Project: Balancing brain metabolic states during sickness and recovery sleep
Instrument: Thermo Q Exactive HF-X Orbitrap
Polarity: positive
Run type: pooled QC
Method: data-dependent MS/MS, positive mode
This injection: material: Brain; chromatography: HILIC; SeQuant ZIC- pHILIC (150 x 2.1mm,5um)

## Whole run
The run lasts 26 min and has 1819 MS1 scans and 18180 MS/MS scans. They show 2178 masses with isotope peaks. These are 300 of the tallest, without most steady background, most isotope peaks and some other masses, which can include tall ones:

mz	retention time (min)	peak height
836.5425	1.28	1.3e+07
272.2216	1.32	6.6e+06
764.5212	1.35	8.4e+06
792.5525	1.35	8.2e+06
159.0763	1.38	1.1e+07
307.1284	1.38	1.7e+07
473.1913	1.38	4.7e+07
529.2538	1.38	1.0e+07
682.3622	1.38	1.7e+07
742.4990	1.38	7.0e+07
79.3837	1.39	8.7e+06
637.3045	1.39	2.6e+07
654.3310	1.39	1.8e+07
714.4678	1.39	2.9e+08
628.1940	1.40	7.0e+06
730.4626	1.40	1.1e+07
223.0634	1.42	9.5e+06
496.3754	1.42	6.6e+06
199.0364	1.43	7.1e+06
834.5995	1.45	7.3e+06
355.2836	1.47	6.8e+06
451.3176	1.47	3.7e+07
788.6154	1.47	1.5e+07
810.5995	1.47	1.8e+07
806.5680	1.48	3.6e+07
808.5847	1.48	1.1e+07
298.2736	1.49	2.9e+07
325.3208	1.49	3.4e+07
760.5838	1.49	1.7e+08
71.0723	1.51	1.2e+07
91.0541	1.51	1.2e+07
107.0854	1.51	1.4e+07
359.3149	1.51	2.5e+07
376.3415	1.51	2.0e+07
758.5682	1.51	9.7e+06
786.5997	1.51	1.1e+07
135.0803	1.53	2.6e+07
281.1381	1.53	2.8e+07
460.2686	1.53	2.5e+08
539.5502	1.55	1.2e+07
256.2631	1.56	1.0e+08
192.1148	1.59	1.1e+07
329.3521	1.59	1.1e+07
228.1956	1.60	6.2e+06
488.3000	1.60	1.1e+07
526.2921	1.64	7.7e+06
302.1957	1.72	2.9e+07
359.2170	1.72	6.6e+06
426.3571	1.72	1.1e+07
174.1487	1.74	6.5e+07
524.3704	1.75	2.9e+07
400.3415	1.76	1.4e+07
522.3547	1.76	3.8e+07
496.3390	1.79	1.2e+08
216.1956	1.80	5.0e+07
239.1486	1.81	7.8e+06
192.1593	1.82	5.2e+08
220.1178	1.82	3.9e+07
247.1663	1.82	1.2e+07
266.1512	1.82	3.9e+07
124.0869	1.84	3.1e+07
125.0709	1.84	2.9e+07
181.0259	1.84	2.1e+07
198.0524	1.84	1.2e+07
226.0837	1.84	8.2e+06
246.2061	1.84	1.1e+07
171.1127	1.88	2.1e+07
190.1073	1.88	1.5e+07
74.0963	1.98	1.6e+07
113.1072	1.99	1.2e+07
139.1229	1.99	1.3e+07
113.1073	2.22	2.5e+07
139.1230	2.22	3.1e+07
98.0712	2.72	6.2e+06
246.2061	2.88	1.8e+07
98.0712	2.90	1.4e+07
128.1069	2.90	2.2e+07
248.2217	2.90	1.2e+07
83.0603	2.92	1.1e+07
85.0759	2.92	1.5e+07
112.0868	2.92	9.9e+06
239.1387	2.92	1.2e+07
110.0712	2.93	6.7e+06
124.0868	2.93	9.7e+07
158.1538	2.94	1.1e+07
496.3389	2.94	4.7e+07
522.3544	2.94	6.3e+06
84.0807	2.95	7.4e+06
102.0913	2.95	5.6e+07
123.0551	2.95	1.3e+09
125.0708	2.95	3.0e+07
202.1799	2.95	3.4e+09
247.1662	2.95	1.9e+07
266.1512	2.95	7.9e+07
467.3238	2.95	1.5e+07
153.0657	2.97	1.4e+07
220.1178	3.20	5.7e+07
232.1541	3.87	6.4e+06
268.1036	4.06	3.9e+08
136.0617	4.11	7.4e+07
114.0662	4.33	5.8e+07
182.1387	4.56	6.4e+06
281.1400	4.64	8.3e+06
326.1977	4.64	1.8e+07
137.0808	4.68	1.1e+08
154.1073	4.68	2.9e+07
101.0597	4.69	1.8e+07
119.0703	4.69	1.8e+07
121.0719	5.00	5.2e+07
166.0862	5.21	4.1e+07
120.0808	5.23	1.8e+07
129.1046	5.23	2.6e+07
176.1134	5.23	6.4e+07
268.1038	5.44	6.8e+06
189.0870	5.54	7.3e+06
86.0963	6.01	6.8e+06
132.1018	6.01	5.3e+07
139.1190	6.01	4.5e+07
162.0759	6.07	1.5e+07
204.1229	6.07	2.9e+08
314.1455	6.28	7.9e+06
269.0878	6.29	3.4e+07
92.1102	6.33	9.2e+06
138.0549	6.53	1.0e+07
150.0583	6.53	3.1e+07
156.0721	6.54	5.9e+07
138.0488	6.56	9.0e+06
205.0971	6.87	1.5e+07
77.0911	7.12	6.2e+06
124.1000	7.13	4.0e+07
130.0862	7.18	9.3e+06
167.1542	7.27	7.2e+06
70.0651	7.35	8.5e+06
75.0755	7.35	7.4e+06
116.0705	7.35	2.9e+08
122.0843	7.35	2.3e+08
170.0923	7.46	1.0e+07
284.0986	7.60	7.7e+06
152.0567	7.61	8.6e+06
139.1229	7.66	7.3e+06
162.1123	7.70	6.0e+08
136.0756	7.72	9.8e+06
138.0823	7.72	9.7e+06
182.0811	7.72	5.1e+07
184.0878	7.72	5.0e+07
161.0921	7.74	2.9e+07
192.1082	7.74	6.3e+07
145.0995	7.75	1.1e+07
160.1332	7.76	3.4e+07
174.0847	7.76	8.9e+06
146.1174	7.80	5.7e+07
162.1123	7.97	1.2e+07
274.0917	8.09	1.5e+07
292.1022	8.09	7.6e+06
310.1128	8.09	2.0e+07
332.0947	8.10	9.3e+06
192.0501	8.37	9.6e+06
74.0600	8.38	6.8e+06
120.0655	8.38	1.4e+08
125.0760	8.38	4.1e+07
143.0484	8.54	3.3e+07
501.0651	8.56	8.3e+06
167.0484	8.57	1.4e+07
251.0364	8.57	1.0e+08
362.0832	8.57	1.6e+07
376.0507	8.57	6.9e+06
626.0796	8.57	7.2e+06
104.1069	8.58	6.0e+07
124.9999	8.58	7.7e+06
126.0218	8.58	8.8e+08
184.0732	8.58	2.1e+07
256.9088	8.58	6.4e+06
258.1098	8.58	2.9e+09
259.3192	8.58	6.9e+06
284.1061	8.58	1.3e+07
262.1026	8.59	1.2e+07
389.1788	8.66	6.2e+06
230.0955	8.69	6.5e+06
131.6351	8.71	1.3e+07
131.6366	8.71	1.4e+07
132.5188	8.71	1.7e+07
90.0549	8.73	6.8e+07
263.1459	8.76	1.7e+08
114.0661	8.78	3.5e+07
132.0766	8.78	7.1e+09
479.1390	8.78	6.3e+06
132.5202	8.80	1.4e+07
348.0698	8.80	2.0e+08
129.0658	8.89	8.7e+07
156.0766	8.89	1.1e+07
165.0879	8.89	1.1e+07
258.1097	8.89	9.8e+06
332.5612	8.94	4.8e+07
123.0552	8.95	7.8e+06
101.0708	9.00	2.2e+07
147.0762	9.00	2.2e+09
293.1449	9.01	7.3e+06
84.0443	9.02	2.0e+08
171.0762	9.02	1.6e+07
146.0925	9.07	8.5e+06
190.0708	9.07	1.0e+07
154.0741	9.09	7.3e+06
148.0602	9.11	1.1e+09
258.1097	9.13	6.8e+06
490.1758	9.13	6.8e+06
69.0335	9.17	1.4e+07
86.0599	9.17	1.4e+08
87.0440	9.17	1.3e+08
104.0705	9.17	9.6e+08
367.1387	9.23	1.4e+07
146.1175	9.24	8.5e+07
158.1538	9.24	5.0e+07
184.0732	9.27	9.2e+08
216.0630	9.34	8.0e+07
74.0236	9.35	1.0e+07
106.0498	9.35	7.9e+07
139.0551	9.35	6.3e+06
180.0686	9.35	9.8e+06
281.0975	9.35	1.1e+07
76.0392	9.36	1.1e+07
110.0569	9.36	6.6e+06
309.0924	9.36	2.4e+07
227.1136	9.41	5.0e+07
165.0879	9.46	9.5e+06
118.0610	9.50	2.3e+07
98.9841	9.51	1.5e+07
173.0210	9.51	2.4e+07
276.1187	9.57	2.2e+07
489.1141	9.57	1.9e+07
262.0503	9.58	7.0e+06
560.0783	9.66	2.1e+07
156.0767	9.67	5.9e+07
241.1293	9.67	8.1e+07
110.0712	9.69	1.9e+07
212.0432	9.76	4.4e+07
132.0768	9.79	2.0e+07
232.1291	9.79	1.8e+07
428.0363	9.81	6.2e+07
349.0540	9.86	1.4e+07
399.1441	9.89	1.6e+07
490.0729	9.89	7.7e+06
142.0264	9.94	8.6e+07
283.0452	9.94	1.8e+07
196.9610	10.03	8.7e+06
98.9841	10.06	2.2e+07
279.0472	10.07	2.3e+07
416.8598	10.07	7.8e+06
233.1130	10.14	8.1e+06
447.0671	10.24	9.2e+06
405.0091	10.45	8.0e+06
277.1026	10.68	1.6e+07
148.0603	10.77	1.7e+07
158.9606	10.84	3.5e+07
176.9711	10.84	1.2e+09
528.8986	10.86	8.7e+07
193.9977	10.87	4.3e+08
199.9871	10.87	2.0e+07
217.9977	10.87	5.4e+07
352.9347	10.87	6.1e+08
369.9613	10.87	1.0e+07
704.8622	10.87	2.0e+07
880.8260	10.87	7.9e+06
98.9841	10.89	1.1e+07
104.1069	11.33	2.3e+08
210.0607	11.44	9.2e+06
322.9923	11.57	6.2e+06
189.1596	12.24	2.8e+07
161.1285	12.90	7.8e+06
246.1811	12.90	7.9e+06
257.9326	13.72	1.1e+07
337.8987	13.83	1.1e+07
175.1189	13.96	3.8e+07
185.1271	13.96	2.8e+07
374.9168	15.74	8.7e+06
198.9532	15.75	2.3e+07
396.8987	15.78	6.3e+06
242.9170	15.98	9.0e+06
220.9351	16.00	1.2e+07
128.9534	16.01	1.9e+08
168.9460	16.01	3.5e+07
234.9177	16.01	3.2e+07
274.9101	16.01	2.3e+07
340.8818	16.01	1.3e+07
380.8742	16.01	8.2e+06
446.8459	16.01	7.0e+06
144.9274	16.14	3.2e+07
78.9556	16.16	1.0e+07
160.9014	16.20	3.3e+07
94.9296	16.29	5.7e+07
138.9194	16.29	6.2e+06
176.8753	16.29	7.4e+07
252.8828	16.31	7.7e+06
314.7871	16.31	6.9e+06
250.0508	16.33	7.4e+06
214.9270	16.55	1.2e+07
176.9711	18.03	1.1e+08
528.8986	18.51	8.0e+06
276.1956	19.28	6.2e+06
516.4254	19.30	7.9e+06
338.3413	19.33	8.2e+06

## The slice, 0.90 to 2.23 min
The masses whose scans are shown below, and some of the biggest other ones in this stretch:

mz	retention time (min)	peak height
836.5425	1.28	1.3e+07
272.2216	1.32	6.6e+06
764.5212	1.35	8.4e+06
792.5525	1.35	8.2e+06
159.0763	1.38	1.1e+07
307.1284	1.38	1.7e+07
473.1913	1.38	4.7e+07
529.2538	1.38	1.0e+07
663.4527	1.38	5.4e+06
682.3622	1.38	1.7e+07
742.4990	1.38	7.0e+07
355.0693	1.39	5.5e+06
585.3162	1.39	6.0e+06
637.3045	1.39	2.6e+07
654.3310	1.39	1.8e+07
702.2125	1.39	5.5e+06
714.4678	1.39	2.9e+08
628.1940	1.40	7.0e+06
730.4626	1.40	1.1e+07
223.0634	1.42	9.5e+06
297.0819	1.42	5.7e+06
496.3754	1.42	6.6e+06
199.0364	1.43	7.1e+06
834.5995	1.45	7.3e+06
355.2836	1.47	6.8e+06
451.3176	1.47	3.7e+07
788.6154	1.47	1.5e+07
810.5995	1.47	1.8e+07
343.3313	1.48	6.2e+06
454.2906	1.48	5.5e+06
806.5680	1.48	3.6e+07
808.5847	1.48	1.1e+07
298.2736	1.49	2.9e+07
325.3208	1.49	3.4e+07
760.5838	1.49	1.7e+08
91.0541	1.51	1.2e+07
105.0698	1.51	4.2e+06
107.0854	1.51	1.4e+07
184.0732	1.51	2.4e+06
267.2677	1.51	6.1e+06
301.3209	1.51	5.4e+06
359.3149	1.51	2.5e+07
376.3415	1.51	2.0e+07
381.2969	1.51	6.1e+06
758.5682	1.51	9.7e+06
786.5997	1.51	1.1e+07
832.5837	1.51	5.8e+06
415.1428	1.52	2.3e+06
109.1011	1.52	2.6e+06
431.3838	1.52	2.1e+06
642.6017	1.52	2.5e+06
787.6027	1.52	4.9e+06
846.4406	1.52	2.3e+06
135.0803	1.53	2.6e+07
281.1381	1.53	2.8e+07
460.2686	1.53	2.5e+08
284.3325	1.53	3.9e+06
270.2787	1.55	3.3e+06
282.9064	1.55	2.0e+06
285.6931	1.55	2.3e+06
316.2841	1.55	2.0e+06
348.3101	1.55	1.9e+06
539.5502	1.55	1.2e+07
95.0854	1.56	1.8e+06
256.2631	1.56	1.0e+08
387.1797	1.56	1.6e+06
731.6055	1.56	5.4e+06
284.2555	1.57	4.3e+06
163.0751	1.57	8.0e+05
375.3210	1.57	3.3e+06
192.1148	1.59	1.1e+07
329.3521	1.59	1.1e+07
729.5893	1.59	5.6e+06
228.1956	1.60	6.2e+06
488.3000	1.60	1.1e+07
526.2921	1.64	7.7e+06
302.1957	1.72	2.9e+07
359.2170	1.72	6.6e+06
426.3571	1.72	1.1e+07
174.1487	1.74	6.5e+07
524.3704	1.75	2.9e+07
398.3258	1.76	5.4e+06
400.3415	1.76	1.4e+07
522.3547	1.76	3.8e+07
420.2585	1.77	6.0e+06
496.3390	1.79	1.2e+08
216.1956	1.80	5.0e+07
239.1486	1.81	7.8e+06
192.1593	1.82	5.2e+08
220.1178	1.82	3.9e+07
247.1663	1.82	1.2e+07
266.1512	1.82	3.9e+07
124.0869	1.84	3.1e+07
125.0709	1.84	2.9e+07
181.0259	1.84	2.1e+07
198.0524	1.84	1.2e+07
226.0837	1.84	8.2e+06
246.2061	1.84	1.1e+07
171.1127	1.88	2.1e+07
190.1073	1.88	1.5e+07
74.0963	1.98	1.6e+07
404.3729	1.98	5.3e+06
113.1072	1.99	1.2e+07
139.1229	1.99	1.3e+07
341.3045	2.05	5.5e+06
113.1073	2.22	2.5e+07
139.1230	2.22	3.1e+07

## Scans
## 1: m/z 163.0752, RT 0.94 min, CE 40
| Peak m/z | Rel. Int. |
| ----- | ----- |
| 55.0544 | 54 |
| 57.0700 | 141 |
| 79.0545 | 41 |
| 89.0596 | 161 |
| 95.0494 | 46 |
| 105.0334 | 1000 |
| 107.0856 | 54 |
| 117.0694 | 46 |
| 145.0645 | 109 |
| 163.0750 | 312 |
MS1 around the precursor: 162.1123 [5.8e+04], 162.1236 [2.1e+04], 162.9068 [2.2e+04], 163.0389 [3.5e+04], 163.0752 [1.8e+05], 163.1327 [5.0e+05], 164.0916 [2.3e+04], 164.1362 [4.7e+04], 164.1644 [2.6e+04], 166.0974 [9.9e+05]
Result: Composition C10H11O2+; not identified further. Estimated probability 1.00.
Candidates for C10H10O2 [M+H]+, with the chance of each:
0.19 Benzoylacetone, CC(=O)CC(=O)c1ccccc1
0.81 none of these
Peak assignments:
163.0750 C10H11O2+ (precursor)
145.0645 C10H9O+ loss of H2O
117.0694 C9H9+ loss of CH2O2
107.0856 C8H11+ loss of C2O2
105.0334 C7H5O+ loss of C3H6O
95.0494 C6H7O+ loss of C4H4O
79.0545 C6H7+ loss of C4H4O2
55.0544 C4H7+

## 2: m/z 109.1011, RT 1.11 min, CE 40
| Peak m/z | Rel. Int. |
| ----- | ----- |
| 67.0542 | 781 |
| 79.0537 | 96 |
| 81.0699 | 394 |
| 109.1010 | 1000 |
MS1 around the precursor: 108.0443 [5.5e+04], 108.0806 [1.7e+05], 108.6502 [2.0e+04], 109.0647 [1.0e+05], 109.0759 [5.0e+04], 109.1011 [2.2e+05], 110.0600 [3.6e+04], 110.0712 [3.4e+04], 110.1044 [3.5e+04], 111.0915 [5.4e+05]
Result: Composition C8H13+; not identified further. Estimated probability 1.00.
Peak assignments:
109.1010 C8H13+ (precursor)
81.0699 C6H9+ loss of C2H4
79.0537 C6H7+ loss of C2H6
67.0542 C5H7+ loss of C3H6

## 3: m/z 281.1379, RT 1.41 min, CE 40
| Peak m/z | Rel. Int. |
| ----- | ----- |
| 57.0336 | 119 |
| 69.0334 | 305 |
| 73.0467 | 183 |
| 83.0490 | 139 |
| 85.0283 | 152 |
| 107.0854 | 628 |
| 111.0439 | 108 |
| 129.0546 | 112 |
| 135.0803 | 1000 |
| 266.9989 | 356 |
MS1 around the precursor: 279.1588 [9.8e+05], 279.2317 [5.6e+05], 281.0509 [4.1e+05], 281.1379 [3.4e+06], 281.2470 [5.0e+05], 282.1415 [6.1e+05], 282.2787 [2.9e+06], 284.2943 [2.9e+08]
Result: Composition C15H21O5+; not identified further. Estimated probability 0.99.
Candidates, with the chance of each:
0.08 Cc1ccc(C2OC(CO)C(O)C(C(O)CO)O2)cc1C as [M+H-H2O]+
0.04 Cc1ccc(C2OCC3OCC(O)C(O)C3O2)cc1C as [M+H]+ (in silico)
0.88 none of these
Peak assignments:
135.0803 C9H11O+
129.0546 C6H9O3+
111.0439 C6H7O2+
107.0854 C8H11+
85.0283 C4H5O2+
83.0490 C5H7O+
69.0334 C4H5O+
57.0336 C3H5O+

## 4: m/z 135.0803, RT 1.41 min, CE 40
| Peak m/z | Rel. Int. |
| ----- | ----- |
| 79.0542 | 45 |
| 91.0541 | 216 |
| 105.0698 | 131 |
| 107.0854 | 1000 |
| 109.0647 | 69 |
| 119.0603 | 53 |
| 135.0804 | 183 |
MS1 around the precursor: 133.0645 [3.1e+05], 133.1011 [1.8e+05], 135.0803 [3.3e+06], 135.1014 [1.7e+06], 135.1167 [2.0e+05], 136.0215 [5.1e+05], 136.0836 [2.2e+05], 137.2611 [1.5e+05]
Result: Appears at about the same time as scan 3, whose fragments include this mass, so it may be a piece formed before the scan. Without that clue: Composition C9H11O+; not identified further. Estimated probability 1.00. Likely class: Benzene and substituted derivatives.
Peak assignments:
135.0804 C9H11O+ (precursor)
109.0647 C7H9O+ loss of C2H2
107.0854 C8H11+ loss of CO
105.0698 C8H9+ loss of CH2O
91.0541 C7H7+ loss of C2H4O
79.0542 C6H7+ loss of C3H4O

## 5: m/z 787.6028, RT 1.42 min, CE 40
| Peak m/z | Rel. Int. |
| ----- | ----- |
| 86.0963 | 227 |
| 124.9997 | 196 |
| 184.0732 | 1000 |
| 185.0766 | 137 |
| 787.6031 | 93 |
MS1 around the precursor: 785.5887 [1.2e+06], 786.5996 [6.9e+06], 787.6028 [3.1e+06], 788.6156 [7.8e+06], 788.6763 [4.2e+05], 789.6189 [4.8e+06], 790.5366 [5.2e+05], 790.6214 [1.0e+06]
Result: Composition C44H85NO8P+; not identified further. Estimated probability 0.98. Likely class: Glycerophospholipids. What was isolated is the M+1 isotope of that ion.

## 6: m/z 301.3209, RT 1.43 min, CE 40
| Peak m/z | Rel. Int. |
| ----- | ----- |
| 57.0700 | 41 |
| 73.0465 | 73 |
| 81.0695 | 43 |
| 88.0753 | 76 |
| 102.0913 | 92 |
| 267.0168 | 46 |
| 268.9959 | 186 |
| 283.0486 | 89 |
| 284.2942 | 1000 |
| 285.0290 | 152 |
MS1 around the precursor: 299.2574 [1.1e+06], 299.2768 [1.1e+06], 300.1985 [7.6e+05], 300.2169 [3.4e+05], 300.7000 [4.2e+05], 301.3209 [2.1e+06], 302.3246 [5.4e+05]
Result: Likely formula C18H37NO ([M+NH4]+, ion C18H41N2O+). Estimated probability 0.83.
Peak assignments:
284.2942 C18H38NO+ loss of NH3
102.0913 C5H12NO+
88.0753 C4H10NO+
81.0695 C6H9+
57.0700 C4H9+

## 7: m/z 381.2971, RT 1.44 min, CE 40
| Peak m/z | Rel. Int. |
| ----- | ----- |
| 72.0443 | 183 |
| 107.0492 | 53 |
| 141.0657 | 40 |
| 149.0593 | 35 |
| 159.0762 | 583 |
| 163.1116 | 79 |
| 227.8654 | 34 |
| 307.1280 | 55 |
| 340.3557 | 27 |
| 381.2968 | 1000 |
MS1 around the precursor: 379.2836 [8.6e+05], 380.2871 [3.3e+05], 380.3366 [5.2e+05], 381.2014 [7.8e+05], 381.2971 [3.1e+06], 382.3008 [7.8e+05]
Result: Composition C21H42NaO4+; not identified further. Another ion of the same compound would help confirm this.

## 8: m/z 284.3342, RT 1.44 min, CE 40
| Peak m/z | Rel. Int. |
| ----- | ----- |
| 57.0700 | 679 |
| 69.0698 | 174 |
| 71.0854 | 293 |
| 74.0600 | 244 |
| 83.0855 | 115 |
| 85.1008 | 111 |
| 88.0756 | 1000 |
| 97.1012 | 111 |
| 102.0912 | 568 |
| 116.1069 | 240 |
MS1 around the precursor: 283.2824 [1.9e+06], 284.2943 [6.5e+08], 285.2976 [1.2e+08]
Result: Low-mass fragments fit 83.0855 C6H11+, 74.0600 C3H8NO+, 71.0854 C5H11+, 69.0698 C5H9+, 57.0700 C4H9+. Formula: undetermined. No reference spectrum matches. The spectrum may be mixed.

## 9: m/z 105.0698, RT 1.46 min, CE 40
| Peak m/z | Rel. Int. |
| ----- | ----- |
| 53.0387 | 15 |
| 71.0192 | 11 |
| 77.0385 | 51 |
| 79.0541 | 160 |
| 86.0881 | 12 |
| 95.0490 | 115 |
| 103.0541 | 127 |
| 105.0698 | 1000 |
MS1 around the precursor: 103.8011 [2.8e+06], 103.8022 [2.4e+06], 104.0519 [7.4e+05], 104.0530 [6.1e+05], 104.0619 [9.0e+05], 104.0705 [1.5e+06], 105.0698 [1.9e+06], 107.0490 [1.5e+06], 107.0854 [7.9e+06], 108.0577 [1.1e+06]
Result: Composition C8H9+; not identified further.

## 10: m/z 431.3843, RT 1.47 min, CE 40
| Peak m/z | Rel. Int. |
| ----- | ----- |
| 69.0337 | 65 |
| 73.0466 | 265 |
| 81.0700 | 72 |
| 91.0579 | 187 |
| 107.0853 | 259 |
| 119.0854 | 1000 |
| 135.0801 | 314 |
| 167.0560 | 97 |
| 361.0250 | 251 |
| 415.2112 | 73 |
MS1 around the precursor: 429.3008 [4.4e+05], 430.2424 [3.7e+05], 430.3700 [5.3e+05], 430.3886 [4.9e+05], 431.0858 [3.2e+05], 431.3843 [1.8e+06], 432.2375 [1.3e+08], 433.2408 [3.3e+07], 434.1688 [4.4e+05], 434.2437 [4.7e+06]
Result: Low-mass fragments fit 167.0560 C6H7N4O2+, 135.0801 C9H11O+, 119.0854 C9H11+, 107.0853 C8H11+, 81.0700 C6H9+, 69.0337 C4H5O+. Candidate ion formulas, none certain: C24H51N2O4+ 0.40. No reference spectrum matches.

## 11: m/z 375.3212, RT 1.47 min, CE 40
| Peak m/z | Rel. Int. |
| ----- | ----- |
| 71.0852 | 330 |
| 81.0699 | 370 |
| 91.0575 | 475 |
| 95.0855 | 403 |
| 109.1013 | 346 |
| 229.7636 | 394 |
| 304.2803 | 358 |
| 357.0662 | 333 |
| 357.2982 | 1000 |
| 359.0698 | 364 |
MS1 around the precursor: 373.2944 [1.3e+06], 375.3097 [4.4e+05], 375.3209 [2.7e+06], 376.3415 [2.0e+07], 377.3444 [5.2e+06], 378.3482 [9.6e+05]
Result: Low-mass fragments fit 109.1013 C8H13+, 95.0855 C7H11+, 81.0699 C6H9+, 71.0852 C5H11+. Formula: undetermined. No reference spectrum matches.

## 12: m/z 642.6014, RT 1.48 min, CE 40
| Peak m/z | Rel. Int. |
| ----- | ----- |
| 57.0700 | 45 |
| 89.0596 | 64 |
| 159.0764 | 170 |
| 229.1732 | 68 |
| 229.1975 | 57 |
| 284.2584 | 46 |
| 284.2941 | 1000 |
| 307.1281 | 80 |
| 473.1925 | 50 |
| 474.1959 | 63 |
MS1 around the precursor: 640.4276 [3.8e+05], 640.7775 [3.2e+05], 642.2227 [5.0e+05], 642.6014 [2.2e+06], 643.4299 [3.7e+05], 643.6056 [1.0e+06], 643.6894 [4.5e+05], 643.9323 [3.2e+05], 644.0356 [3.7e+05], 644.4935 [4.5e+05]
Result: Low-mass fragments fit 159.0764 C6H11N2O3+, 89.0596 C4H9O2+. Candidate ion formulas, none certain: C39H80NO5+ 0.40. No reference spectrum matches.

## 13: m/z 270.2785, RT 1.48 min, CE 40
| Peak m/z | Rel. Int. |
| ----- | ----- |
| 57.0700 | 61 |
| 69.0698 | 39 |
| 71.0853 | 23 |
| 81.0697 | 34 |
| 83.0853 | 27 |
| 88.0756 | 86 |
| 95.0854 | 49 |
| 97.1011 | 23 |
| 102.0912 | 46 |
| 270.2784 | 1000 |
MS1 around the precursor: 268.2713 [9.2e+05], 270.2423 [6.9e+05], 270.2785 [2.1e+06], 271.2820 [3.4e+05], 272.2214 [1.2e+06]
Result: Likely formula C17H35NO ([M+H]+, ion C17H36NO+). Estimated probability 0.97.
Candidates for C17H35NO [M+H]+, with the chance of each:
0.48 Heptadecanamide, CCCCCCCCCCCCCCCCC(N)=O
0.52 none of these
Peak assignments:
270.2784 C17H36NO+ (precursor)
102.0912 C5H12NO+
97.1011 C7H13+
95.0854 C7H11+
88.0756 C4H10NO+
83.0853 C6H11+
81.0697 C6H9+
71.0853 C5H11+
69.0698 C5H9+
57.0700 C4H9+

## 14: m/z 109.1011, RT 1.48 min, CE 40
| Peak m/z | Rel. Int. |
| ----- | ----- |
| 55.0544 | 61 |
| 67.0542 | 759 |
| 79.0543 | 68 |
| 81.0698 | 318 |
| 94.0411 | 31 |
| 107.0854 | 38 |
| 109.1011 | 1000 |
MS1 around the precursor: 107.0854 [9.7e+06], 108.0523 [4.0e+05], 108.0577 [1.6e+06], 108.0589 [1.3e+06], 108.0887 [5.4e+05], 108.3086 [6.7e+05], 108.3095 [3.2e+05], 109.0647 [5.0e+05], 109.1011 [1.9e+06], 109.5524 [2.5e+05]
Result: Composition C8H13+; not identified further. Estimated probability 1.00.
Peak assignments:
109.1011 C8H13+ (precursor)
81.0698 C6H9+ loss of C2H4
79.0543 C6H7+ loss of C2H6
67.0542 C5H7+ loss of C3H6
55.0544 C4H7+ loss of C4H6

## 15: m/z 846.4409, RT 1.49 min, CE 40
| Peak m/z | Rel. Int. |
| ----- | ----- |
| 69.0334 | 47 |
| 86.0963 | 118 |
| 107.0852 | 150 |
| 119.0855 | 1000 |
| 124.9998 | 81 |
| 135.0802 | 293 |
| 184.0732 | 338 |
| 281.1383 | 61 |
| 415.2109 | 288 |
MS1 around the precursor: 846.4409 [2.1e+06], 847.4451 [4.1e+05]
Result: Low-mass fragments fit 135.0802 C9H11O+, 119.0855 C9H11+, 107.0852 C8H11+, 86.0963 C5H12N+. Formula: undetermined. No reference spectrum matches.

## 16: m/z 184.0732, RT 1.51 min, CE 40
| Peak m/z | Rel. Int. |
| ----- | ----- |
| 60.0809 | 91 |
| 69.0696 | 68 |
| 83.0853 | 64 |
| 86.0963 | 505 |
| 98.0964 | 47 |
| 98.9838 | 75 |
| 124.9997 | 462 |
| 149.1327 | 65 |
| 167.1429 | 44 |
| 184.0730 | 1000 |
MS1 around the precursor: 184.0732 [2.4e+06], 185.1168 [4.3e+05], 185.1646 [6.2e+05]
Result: Composition C5H15NO4P+; not identified further. May be an in-source fragment. Estimated probability 1.00.
Peak assignments:
184.0730 C5H15NO4P+ (precursor)
124.9997 C2H6O4P+ loss of C3H9N
98.9838 H4O4P+ loss of C5H11N
86.0963 C5H12N+ loss of H3PO4
69.0696 C5H9+
60.0809 C3H10N+

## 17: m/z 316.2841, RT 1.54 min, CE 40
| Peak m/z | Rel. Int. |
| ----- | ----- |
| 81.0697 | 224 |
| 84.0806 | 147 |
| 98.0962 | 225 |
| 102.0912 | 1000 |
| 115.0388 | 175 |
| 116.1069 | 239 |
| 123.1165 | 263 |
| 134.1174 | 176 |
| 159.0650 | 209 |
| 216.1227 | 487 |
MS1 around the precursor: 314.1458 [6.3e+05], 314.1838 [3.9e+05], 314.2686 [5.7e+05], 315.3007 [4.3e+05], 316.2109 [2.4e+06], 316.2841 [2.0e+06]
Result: Best ion formula, uncertain: C18H38NO3+. Estimated probability 0.64. The spectrum may be mixed.
Peak assignments:
134.1174 C6H16NO2+
123.1165 C9H15+
116.1069 C6H14NO+
115.0388 C5H7O3+
102.0912 C5H12NO+
98.0962 C6H12N+
84.0806 C5H10N+
81.0697 C6H9+

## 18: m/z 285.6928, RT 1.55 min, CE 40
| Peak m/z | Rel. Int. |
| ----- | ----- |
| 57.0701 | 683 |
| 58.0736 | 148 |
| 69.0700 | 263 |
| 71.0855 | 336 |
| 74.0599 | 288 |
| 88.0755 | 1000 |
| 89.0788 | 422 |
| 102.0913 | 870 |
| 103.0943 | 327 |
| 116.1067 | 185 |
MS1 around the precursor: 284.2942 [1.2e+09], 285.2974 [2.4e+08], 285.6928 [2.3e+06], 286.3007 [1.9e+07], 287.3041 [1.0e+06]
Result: Low-mass fragments fit 74.0599 C3H8NO+, 71.0855 C5H11+, 69.0700 C5H9+, 57.0701 C4H9+. Formula: undetermined. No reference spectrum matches. The spectrum may be mixed.

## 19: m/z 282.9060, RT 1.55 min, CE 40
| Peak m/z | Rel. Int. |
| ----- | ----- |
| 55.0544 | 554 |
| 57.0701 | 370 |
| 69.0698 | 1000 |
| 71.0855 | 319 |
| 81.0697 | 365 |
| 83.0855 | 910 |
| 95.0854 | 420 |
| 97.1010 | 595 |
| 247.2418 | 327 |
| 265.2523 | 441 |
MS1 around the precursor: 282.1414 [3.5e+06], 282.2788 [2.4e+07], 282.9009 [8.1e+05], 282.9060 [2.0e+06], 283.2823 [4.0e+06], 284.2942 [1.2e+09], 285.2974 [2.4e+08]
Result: Low-mass fragments fit 81.0697 C6H9+, 71.0855 C5H11+, 69.0698 C5H9+, 57.0701 C4H9+, 55.0544 C4H7+. Formula: undetermined. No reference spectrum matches. The spectrum may be mixed.

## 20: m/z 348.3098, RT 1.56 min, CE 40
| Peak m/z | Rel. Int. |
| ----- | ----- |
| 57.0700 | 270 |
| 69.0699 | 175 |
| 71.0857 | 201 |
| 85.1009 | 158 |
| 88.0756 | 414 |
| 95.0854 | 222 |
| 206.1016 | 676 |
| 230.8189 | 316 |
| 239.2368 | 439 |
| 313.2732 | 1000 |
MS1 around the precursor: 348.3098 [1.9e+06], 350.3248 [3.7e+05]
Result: Best ion formula, uncertain: C19H42NO4+. Estimated probability 0.51.
Peak assignments:
313.2732 C19H37O3+ loss of H2O + NH3
239.2368 C16H31O+
95.0854 C7H11+
85.1009 C6H13+
71.0857 C5H11+
69.0699 C5H9+
57.0700 C4H9+

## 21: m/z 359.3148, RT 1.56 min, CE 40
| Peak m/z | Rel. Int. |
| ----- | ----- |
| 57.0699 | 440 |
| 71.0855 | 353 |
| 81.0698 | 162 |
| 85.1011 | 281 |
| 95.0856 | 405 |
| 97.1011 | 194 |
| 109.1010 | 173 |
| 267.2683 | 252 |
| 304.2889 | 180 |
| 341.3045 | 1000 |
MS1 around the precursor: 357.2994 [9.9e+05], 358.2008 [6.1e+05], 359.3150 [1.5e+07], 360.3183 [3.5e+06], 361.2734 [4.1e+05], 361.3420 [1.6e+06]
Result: Appears at about the same time as scan 7, and the two masses fit one molecule, C21H42O4, as [M+Na]+ there and [M+H]+ here. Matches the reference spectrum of MG 18:0: C21H42O4, ion [M+H]+. (monoacylglycerol).
Peak assignments:
341.3045 C21H41O3+ loss of H2O
267.2683 C18H35O+ loss of C3H8O3
109.1010 C8H13+
97.1011 C7H13+
95.0856 C7H11+
85.1011 C6H13+
81.0698 C6H9+
71.0855 C5H11+
57.0699 C4H9+

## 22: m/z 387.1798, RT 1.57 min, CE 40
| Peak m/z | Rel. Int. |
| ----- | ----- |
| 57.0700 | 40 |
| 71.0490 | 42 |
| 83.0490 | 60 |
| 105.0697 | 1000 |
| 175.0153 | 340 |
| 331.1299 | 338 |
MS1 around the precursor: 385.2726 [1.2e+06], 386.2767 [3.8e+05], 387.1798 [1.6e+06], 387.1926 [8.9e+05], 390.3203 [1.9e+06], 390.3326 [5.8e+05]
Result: Best ion formula, uncertain: C22H27O6+. Estimated probability 0.64.
Candidates for C22H26O6 [M+H]+, with the chance of each:
0.49 Cc1ccc(C2OC3COC(c4ccc(C)cc4)OC3C(C(O)CO)O2)cc1
0.51 none of these
Peak assignments:
105.0697 C8H9+
83.0490 C5H7O+
71.0490 C4H7O+
57.0700 C4H9+

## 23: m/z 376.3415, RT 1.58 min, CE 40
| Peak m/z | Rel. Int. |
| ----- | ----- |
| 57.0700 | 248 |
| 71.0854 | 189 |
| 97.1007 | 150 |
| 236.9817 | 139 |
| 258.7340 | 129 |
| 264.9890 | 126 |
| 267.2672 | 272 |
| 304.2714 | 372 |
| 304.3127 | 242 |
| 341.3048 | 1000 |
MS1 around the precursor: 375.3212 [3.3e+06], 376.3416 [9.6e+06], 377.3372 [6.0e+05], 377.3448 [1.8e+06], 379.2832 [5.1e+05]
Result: Comes out with scan 21, and the two masses fit one molecule, C21H42O4, as [M+H]+ there and [M+NH4]+ here. Tentatively the lipid MG 18:0 (C21H42O4, [M+NH4]+). Estimated probability 0.51.
Peak assignments:
341.3048 C21H41O3+ loss of H2O + NH3
267.2672 C18H35O+
97.1007 C7H13+
71.0854 C5H11+
57.0700 C4H9+

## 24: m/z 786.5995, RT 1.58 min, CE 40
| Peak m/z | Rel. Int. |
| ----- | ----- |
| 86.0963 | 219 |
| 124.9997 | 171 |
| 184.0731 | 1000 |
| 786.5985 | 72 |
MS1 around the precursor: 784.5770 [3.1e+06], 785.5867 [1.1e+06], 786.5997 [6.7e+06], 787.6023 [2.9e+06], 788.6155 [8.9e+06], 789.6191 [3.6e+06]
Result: Lipid: PC 36:2 (C44H84NO8P, [M+H]+).
Peak assignments:
786.5985 C44H85NO8P+ (precursor)
184.0731 C5H15NO4P+
124.9997 C2H6O4P+
86.0963 C5H12N+

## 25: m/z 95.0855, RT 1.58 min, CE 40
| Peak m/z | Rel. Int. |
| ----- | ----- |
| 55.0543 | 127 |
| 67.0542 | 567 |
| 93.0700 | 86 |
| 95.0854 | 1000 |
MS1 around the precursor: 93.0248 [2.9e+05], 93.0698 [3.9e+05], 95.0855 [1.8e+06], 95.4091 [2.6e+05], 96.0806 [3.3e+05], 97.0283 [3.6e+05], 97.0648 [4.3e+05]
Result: Elutes with scan 13, whose fragments include this mass, so it may be a piece broken off in the ion source. Without that clue: Composition C7H11+; not identified further. Estimated probability 1.00.
Peak assignments:
95.0854 C7H11+ (precursor)
67.0542 C5H7+ loss of C2H4
55.0543 C4H7+ loss of C3H4

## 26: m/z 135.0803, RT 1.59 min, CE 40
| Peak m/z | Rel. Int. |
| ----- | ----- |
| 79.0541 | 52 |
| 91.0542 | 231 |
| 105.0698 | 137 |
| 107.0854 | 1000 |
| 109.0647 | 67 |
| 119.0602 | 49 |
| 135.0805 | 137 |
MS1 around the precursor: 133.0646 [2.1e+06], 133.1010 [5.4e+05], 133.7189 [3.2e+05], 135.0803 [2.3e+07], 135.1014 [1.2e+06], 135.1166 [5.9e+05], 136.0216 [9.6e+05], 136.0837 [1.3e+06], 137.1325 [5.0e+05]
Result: Comes out with scan 3, which has this ion among its fragments, so it may be a piece broken off in the ion source. Going by this scan only: Composition C9H11O+; not identified further. Estimated probability 1.00. Likely class: Benzene and substituted derivatives. May be an in-source fragment.
Peak assignments:
135.0805 C9H11O+ (precursor)
109.0647 C7H9O+ loss of C2H2
107.0854 C8H11+ loss of CO
105.0698 C8H9+ loss of CH2O
91.0542 C7H7+ loss of C2H4O
79.0541 C6H7+ loss of C3H4O

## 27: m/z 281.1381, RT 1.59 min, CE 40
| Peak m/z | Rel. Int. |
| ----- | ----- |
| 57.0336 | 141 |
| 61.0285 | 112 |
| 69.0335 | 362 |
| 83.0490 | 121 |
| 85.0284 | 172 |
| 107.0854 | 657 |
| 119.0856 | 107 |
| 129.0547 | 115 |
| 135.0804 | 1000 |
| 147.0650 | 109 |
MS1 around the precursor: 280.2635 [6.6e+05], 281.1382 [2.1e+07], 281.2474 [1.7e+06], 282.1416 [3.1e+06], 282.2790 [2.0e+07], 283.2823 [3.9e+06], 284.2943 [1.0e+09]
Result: Composition C15H21O5+; not identified further. Estimated probability 1.00.
Candidates for C15H22O6 [M+H-H2O]+, with the chance of each:
0.27 Cc1ccc(C2OC(CO)C(O)C(C(O)CO)O2)cc1C
0.09 Cc1ccc(C2OCC(O)C(C(O)C(O)CO)O2)cc1C
0.07 Cc1ccc(C2OCC(O)C(C(O)C(O)CO)O2)c(C)c1
0.57 none of these
Peak assignments:
147.0650 C6H11O4+
135.0804 C9H11O+
129.0547 C6H9O3+
119.0856 C9H11+
107.0854 C8H11+
85.0284 C4H5O2+
83.0490 C5H7O+
69.0335 C4H5O+
61.0285 C2H5O2+
57.0336 C3H5O+

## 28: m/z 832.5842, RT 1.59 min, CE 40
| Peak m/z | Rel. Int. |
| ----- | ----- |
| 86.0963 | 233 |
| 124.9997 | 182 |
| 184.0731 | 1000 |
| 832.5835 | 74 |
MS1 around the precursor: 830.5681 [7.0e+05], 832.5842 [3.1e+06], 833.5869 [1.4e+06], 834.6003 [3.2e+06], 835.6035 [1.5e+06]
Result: Level 3: PC 40:7 | C48H82NO8P | [M+H]+.
Peak assignments:
832.5835 C48H83NO8P+ (precursor)
184.0731 C5H15NO4P+
124.9997 C2H6O4P+
86.0963 C5H12N+

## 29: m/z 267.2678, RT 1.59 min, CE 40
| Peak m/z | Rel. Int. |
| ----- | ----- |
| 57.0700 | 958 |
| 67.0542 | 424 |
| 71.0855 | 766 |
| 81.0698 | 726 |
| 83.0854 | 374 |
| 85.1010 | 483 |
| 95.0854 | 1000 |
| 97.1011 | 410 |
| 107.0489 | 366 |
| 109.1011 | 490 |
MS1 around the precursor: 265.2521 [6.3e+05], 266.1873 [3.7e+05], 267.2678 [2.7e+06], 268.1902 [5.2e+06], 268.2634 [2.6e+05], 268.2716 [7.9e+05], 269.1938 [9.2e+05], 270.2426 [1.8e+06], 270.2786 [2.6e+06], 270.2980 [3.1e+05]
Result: Appears at about the same time as scan 21, which has this ion among its fragments, so it may be a piece formed before the scan. Without that clue: Composition C18H35O+; not identified further. Estimated probability 1.00.
Peak assignments:
109.1011 C8H13+
97.1011 C7H13+
95.0854 C7H11+
85.1010 C6H13+
83.0854 C6H11+
81.0698 C6H9+
71.0855 C5H11+
67.0542 C5H7+
57.0700 C4H9+

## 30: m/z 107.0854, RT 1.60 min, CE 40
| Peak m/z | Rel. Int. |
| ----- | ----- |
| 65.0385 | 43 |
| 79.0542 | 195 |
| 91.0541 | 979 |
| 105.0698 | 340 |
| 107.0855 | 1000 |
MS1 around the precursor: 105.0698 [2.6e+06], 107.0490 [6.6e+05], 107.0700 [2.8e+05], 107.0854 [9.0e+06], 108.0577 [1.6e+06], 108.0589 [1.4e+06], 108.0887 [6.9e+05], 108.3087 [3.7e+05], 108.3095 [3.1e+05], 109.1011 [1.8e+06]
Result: Appears at about the same time as scan 3, which has this ion among its fragments, so it may be a piece formed before the scan. From this scan alone: Composition C8H11+; not identified further. Estimated probability 1.00.
Peak assignments:
107.0855 C8H11+ (precursor)
91.0541 C7H7+ loss of CH4
79.0542 C6H7+ loss of C2H4
65.0385 C5H5+ loss of C3H6

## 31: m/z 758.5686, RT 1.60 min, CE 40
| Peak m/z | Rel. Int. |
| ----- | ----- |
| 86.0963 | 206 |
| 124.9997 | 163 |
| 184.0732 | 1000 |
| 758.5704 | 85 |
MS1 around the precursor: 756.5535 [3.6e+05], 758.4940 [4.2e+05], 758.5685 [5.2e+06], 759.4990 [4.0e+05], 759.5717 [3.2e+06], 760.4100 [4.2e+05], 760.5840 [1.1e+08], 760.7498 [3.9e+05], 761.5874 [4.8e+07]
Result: PC 34:2, C42H80NO8P, [M+H]+; phosphatidylcholine by its class-specific fragments. Only the total of carbons and double bonds is known.
Peak assignments:
758.5704 C42H81NO8P+ (precursor)
184.0732 C5H15NO4P+
124.9997 C2H6O4P+
86.0963 C5H12N+

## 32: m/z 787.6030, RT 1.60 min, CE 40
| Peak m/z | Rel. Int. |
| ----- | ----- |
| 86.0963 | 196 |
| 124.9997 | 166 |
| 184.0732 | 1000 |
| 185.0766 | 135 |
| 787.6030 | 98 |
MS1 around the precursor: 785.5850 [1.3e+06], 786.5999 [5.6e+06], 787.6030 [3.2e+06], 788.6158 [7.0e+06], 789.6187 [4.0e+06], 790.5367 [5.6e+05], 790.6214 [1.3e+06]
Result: Composition C44H85NO8P+; not identified further. What was isolated is the M+1 isotope of that ion. Estimated probability 0.98.

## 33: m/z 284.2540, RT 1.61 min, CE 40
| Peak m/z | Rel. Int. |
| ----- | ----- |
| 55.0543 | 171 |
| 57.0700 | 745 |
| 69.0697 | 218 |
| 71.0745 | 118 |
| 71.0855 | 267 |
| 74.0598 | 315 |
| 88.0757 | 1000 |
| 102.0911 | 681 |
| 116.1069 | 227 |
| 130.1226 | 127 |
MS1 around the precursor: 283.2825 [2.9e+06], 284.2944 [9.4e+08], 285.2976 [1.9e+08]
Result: Low-mass fragments fit 74.0598 C3H8NO+, 71.0855 C5H11+, 69.0697 C5H9+, 57.0700 C4H9+, 55.0543 C4H7+. Formula: undetermined. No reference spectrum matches. The spectrum may be mixed.

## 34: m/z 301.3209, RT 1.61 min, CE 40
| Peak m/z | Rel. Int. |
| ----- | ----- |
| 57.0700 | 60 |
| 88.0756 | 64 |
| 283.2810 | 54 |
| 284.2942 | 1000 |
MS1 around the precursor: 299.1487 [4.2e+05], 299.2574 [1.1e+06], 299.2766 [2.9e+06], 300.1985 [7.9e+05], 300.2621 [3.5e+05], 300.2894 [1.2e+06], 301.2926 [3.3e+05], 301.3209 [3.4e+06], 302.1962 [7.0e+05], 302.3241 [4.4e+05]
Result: Composition C18H41N2O+; not identified further. Estimated probability 0.95.
Peak assignments:
284.2942 C18H38NO+ loss of NH3
88.0756 C4H10NO+
57.0700 C4H9+

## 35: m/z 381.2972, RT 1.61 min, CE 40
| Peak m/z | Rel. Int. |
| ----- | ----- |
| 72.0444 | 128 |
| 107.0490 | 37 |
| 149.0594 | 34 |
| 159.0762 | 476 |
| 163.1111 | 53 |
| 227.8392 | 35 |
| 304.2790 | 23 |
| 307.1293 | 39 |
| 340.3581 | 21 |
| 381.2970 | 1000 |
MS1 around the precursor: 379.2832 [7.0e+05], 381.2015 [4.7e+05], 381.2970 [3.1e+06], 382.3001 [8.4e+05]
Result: Comes out with scan 21, and together they fit one molecule, C21H42O4, as [M+H]+ there and [M+Na]+ here. That would make the ion C21H42NaO4+.

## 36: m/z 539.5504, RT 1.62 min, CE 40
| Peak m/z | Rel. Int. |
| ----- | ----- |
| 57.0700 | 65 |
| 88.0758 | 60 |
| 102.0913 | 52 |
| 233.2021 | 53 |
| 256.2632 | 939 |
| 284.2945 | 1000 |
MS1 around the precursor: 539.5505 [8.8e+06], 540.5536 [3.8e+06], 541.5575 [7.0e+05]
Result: Best ion formula, uncertain: C34H71N2O2+. Estimated probability 0.73. Likely class: Fatty Acyls.
Peak assignments:
284.2945 C18H38NO+
256.2632 C16H34NO+
102.0913 C5H12NO+
88.0758 C4H10NO+
57.0700 C4H9+

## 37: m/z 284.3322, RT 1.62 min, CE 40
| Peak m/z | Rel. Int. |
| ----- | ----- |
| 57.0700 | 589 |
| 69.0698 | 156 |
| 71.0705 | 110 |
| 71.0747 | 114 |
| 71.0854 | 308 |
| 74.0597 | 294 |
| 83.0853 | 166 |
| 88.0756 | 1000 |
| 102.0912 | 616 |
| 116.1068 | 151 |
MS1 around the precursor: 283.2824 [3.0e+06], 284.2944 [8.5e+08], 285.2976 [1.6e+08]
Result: Best ion formula, uncertain: C19H42N+. The spectrum may be mixed.

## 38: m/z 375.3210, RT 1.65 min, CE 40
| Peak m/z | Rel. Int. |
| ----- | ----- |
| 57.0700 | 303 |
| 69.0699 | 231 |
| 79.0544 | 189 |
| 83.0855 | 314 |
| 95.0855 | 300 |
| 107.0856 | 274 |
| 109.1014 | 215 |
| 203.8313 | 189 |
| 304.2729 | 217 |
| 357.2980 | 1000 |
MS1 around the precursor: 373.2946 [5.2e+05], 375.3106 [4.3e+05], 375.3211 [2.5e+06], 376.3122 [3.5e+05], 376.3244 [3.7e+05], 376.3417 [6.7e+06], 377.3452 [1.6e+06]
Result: Low-mass fragments fit 109.1014 C8H13+, 107.0856 C8H11+, 95.0855 C7H11+, 83.0855 C6H11+, 79.0544 C6H7+, 69.0699 C5H9+, 57.0700 C4H9+. Formula: undetermined. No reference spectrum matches.

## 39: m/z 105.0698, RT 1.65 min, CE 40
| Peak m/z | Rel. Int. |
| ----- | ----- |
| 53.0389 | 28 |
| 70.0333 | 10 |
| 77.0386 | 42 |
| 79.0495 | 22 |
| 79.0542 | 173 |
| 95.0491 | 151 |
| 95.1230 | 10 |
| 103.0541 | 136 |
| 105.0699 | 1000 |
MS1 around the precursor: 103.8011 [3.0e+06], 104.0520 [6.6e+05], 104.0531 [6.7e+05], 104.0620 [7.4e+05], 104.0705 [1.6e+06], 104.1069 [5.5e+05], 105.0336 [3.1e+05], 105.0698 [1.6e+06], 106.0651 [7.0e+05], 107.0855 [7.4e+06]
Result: Composition C8H9+; not identified further.

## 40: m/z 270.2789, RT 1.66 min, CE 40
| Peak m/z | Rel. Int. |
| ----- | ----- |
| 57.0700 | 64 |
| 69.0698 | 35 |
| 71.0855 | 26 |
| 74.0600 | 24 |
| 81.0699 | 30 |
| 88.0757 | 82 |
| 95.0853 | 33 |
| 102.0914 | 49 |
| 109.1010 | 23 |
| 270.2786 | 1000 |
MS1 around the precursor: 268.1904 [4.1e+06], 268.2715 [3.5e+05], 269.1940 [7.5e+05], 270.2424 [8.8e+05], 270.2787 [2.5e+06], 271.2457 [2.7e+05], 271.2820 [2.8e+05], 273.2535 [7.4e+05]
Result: Likely formula C17H35NO ([M+H]+, ion C17H36NO+). Estimated probability 0.96. Likely class: Fatty Acyls.
Candidates for C17H35NO [M+H]+, with the chance of each:
0.48 Heptadecanamide, CCCCCCCCCCCCCCCCC(N)=O
0.52 none of these
Peak assignments:
270.2786 C17H36NO+ (precursor)
109.1010 C8H13+
102.0914 C5H12NO+
95.0853 C7H11+
88.0757 C4H10NO+
81.0699 C6H9+
74.0600 C3H8NO+
71.0855 C5H11+
69.0698 C5H9+
57.0700 C4H9+

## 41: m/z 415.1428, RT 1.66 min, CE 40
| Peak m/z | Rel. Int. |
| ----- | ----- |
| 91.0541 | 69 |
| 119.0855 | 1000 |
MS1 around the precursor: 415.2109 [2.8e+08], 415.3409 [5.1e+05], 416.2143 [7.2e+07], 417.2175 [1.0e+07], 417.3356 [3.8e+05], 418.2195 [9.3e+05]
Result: Low-mass fragments fit 119.0855 C9H11+, 91.0541 C7H7+. Candidate ion formulas, none certain: C15H27O13+ 0.19. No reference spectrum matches. The spectrum may be mixed.

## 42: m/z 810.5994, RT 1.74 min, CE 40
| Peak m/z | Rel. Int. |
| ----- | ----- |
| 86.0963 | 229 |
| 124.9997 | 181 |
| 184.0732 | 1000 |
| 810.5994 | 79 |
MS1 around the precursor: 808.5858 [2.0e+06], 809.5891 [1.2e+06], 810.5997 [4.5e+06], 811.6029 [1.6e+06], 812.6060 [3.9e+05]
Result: PC 38:4, C46H84NO8P, [M+H]+; phosphatidylcholine by its class-specific fragments. Only the total of carbons and double bonds is known.
Peak assignments:
810.5994 C46H85NO8P+ (precursor)
184.0732 C5H15NO4P+
124.9997 C2H6O4P+
86.0963 C5H12N+

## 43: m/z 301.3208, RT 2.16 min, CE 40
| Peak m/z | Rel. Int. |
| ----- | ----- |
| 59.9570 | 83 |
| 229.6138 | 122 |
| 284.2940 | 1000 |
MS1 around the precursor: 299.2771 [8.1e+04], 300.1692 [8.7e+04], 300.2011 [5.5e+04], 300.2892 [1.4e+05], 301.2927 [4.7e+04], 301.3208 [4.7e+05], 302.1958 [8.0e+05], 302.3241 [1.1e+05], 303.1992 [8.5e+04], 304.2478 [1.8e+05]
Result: Likely formula C18H37NO ([M+NH4]+, ion C18H41N2O+). A better scan would help confirm this. Estimated probability 0.78.
Peak assignments:
284.2940 C18H38NO+ loss of NH3

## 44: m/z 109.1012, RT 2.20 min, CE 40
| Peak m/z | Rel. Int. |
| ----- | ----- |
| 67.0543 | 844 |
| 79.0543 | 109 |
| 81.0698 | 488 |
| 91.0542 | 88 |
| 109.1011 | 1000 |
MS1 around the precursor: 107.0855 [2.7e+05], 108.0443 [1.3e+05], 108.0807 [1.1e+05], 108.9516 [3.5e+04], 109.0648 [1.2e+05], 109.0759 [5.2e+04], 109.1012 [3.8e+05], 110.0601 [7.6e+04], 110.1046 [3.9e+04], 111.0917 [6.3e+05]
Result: This mass peaks at the same time as that of scan 21, whose fragments include this mass, so it may be a piece broken off in the ion source. Going by this scan only: Composition C8H13+; not identified further. May be an in-source fragment. Estimated probability 1.00.
Peak assignments:
109.1011 C8H13+ (precursor)
81.0698 C6H9+ loss of C2H4
79.0543 C6H7+ loss of C2H6
67.0543 C5H7+ loss of C3H6

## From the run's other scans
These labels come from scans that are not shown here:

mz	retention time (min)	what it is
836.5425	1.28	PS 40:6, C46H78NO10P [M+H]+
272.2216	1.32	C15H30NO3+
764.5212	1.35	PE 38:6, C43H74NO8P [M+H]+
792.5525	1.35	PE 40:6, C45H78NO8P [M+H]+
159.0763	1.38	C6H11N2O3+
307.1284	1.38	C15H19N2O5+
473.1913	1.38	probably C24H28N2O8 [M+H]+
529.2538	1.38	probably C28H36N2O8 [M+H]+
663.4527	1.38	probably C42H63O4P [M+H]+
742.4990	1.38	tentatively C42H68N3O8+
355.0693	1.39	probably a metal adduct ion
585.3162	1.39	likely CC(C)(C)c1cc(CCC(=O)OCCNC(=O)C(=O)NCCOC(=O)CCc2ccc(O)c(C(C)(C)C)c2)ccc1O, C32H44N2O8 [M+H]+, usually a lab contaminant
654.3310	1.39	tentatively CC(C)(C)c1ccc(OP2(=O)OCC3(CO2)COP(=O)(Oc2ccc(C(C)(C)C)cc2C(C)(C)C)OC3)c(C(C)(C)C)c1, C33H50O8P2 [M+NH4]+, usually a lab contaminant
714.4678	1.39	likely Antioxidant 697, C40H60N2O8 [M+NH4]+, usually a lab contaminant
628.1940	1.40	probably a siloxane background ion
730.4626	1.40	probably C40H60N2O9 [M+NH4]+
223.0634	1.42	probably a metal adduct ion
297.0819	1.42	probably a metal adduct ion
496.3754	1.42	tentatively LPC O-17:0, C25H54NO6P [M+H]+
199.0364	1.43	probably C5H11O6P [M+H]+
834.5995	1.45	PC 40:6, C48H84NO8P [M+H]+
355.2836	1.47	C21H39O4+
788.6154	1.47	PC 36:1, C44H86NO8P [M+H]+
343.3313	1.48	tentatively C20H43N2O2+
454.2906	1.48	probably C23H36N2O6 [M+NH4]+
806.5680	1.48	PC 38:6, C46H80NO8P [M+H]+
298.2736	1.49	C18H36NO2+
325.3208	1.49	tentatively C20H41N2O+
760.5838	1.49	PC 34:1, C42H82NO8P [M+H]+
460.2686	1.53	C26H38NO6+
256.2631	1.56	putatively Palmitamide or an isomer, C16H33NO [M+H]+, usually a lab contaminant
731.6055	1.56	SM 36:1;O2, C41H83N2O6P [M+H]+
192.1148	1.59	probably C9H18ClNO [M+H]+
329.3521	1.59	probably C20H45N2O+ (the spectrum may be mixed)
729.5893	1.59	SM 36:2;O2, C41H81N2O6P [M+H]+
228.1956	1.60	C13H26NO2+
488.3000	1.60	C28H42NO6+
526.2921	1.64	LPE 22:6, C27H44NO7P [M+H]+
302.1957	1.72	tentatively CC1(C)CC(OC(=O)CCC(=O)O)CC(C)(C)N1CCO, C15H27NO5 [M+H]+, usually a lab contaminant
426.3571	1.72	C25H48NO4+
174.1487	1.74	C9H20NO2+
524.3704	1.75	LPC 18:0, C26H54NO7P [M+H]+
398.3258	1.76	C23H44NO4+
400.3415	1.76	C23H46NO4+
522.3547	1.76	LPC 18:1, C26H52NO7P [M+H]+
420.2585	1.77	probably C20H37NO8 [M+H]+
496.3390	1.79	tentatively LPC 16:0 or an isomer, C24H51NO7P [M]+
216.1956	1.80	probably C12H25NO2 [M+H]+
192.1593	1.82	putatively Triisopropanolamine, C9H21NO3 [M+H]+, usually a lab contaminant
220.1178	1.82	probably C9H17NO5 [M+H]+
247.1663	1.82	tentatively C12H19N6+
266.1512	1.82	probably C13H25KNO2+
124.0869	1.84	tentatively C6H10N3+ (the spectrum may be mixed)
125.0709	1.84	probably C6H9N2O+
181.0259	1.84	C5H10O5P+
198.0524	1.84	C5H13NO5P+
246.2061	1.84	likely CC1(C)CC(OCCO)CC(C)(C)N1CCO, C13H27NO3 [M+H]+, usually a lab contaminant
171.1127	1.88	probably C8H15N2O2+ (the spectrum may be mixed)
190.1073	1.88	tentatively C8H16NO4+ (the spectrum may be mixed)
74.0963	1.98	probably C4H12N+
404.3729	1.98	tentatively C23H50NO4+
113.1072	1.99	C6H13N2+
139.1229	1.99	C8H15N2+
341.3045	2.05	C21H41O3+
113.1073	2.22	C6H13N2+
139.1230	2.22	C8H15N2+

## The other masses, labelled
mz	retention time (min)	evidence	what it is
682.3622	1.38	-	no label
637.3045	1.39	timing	probably [M+H]+ of the molecule that gives 654.3310 (C33H50O8P2), usually a lab contaminant
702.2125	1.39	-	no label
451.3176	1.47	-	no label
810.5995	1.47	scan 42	PC 38:4, C46H84NO8P [M+H]+
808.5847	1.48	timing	probably [M+Na]+ of the molecule that gives 786.5997 (PC 36:2)
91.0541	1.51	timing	probably an in-source fragment of the molecule that gives 107.0854 (C8H11+)
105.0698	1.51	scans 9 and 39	probably C8H9+
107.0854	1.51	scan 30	C8H11+
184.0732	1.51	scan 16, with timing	C5H15NO4P+, probably an in-source fragment of the molecule that gives 810.5995 (PC 38:4)
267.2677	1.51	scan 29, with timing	C18H35O+, probably an in-source fragment of the molecule that gives 359.3149 (putatively MG 18:0)
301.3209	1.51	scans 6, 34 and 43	probably C18H37NO [M+NH4]+
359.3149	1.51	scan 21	putatively MG 18:0, C21H42O4 [M+H]+
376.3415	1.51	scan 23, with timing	probably [M+NH4]+ of the molecule that gives 359.3149 (putatively MG 18:0)
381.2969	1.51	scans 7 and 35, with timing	probably [M+Na]+ of the molecule that gives 359.3149 (putatively MG 18:0)
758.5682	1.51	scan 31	PC 34:2, C42H80NO8P [M+H]+
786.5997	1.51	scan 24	PC 36:2, C44H84NO8P [M+H]+
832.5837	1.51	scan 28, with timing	PC 40:7, C48H82NO8P [M+H]+, though it may just be [M+Na]+ of the molecule that gives 810.5995 (PC 38:4)
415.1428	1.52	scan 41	no label
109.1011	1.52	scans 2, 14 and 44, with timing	C8H13+, probably an in-source fragment of the molecule that gives 359.3149 (putatively MG 18:0)
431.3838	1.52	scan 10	no label
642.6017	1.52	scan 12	no label
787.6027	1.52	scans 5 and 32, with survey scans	probably an isotope peak of 786.5997
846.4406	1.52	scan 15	no label
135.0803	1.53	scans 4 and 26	C9H11O+
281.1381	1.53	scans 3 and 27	C15H21O5+
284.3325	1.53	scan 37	tentatively C19H42N+ (the spectrum may be mixed)
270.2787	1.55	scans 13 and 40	probably C17H35NO [M+H]+
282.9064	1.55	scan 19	no label
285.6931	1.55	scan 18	no label
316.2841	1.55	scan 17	tentatively C18H38NO3+ (the spectrum may be mixed)
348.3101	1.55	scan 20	tentatively C19H42NO4+
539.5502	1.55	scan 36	tentatively C34H71N2O2+
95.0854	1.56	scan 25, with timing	C7H11+, probably an in-source fragment of the molecule that gives 270.2787 (C17H35NO)
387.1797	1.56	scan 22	tentatively C22H27O6+
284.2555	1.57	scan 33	no label
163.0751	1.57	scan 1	C10H11O2+
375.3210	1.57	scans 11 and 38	no label
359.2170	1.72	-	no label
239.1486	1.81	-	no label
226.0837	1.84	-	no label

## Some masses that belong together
- At 1.39 min, 2 masses probably come from one molecule, tentatively CC(C)(C)c1ccc(OP2(=O)OCC3(CO2)COP(=O)(Oc2ccc(C(C)(C)C)cc2C(C)(C)C)OC3)c(C(C)(C)C)c1 (C33H50O8P2), usually a lab contaminant: 654.3310 [M+NH4]+ and 637.3045 [M+H]+.
- At 1.47 min, 2 masses probably come from one molecule, PC 38:4 (C46H84NO8P): 810.5995 [M+H]+ and 184.0732 fragment.
- At 1.51 min, 5 masses probably come from one molecule, putatively MG 18:0 (C21H42O4): 359.3149 [M+H]+, 381.2969 [M+Na]+, 376.3415 [M+NH4]+, 109.1011 fragment and 267.2677 fragment.
- At 1.51 min, 2 masses probably come from one molecule, PC 36:2 (C44H84NO8P): 786.5997 [M+H]+ and 808.5847 [M+Na]+.
- At 1.55 min, 2 masses probably come from one molecule, C17H35NO: 270.2787 [M+H]+ and 95.0854 fragment.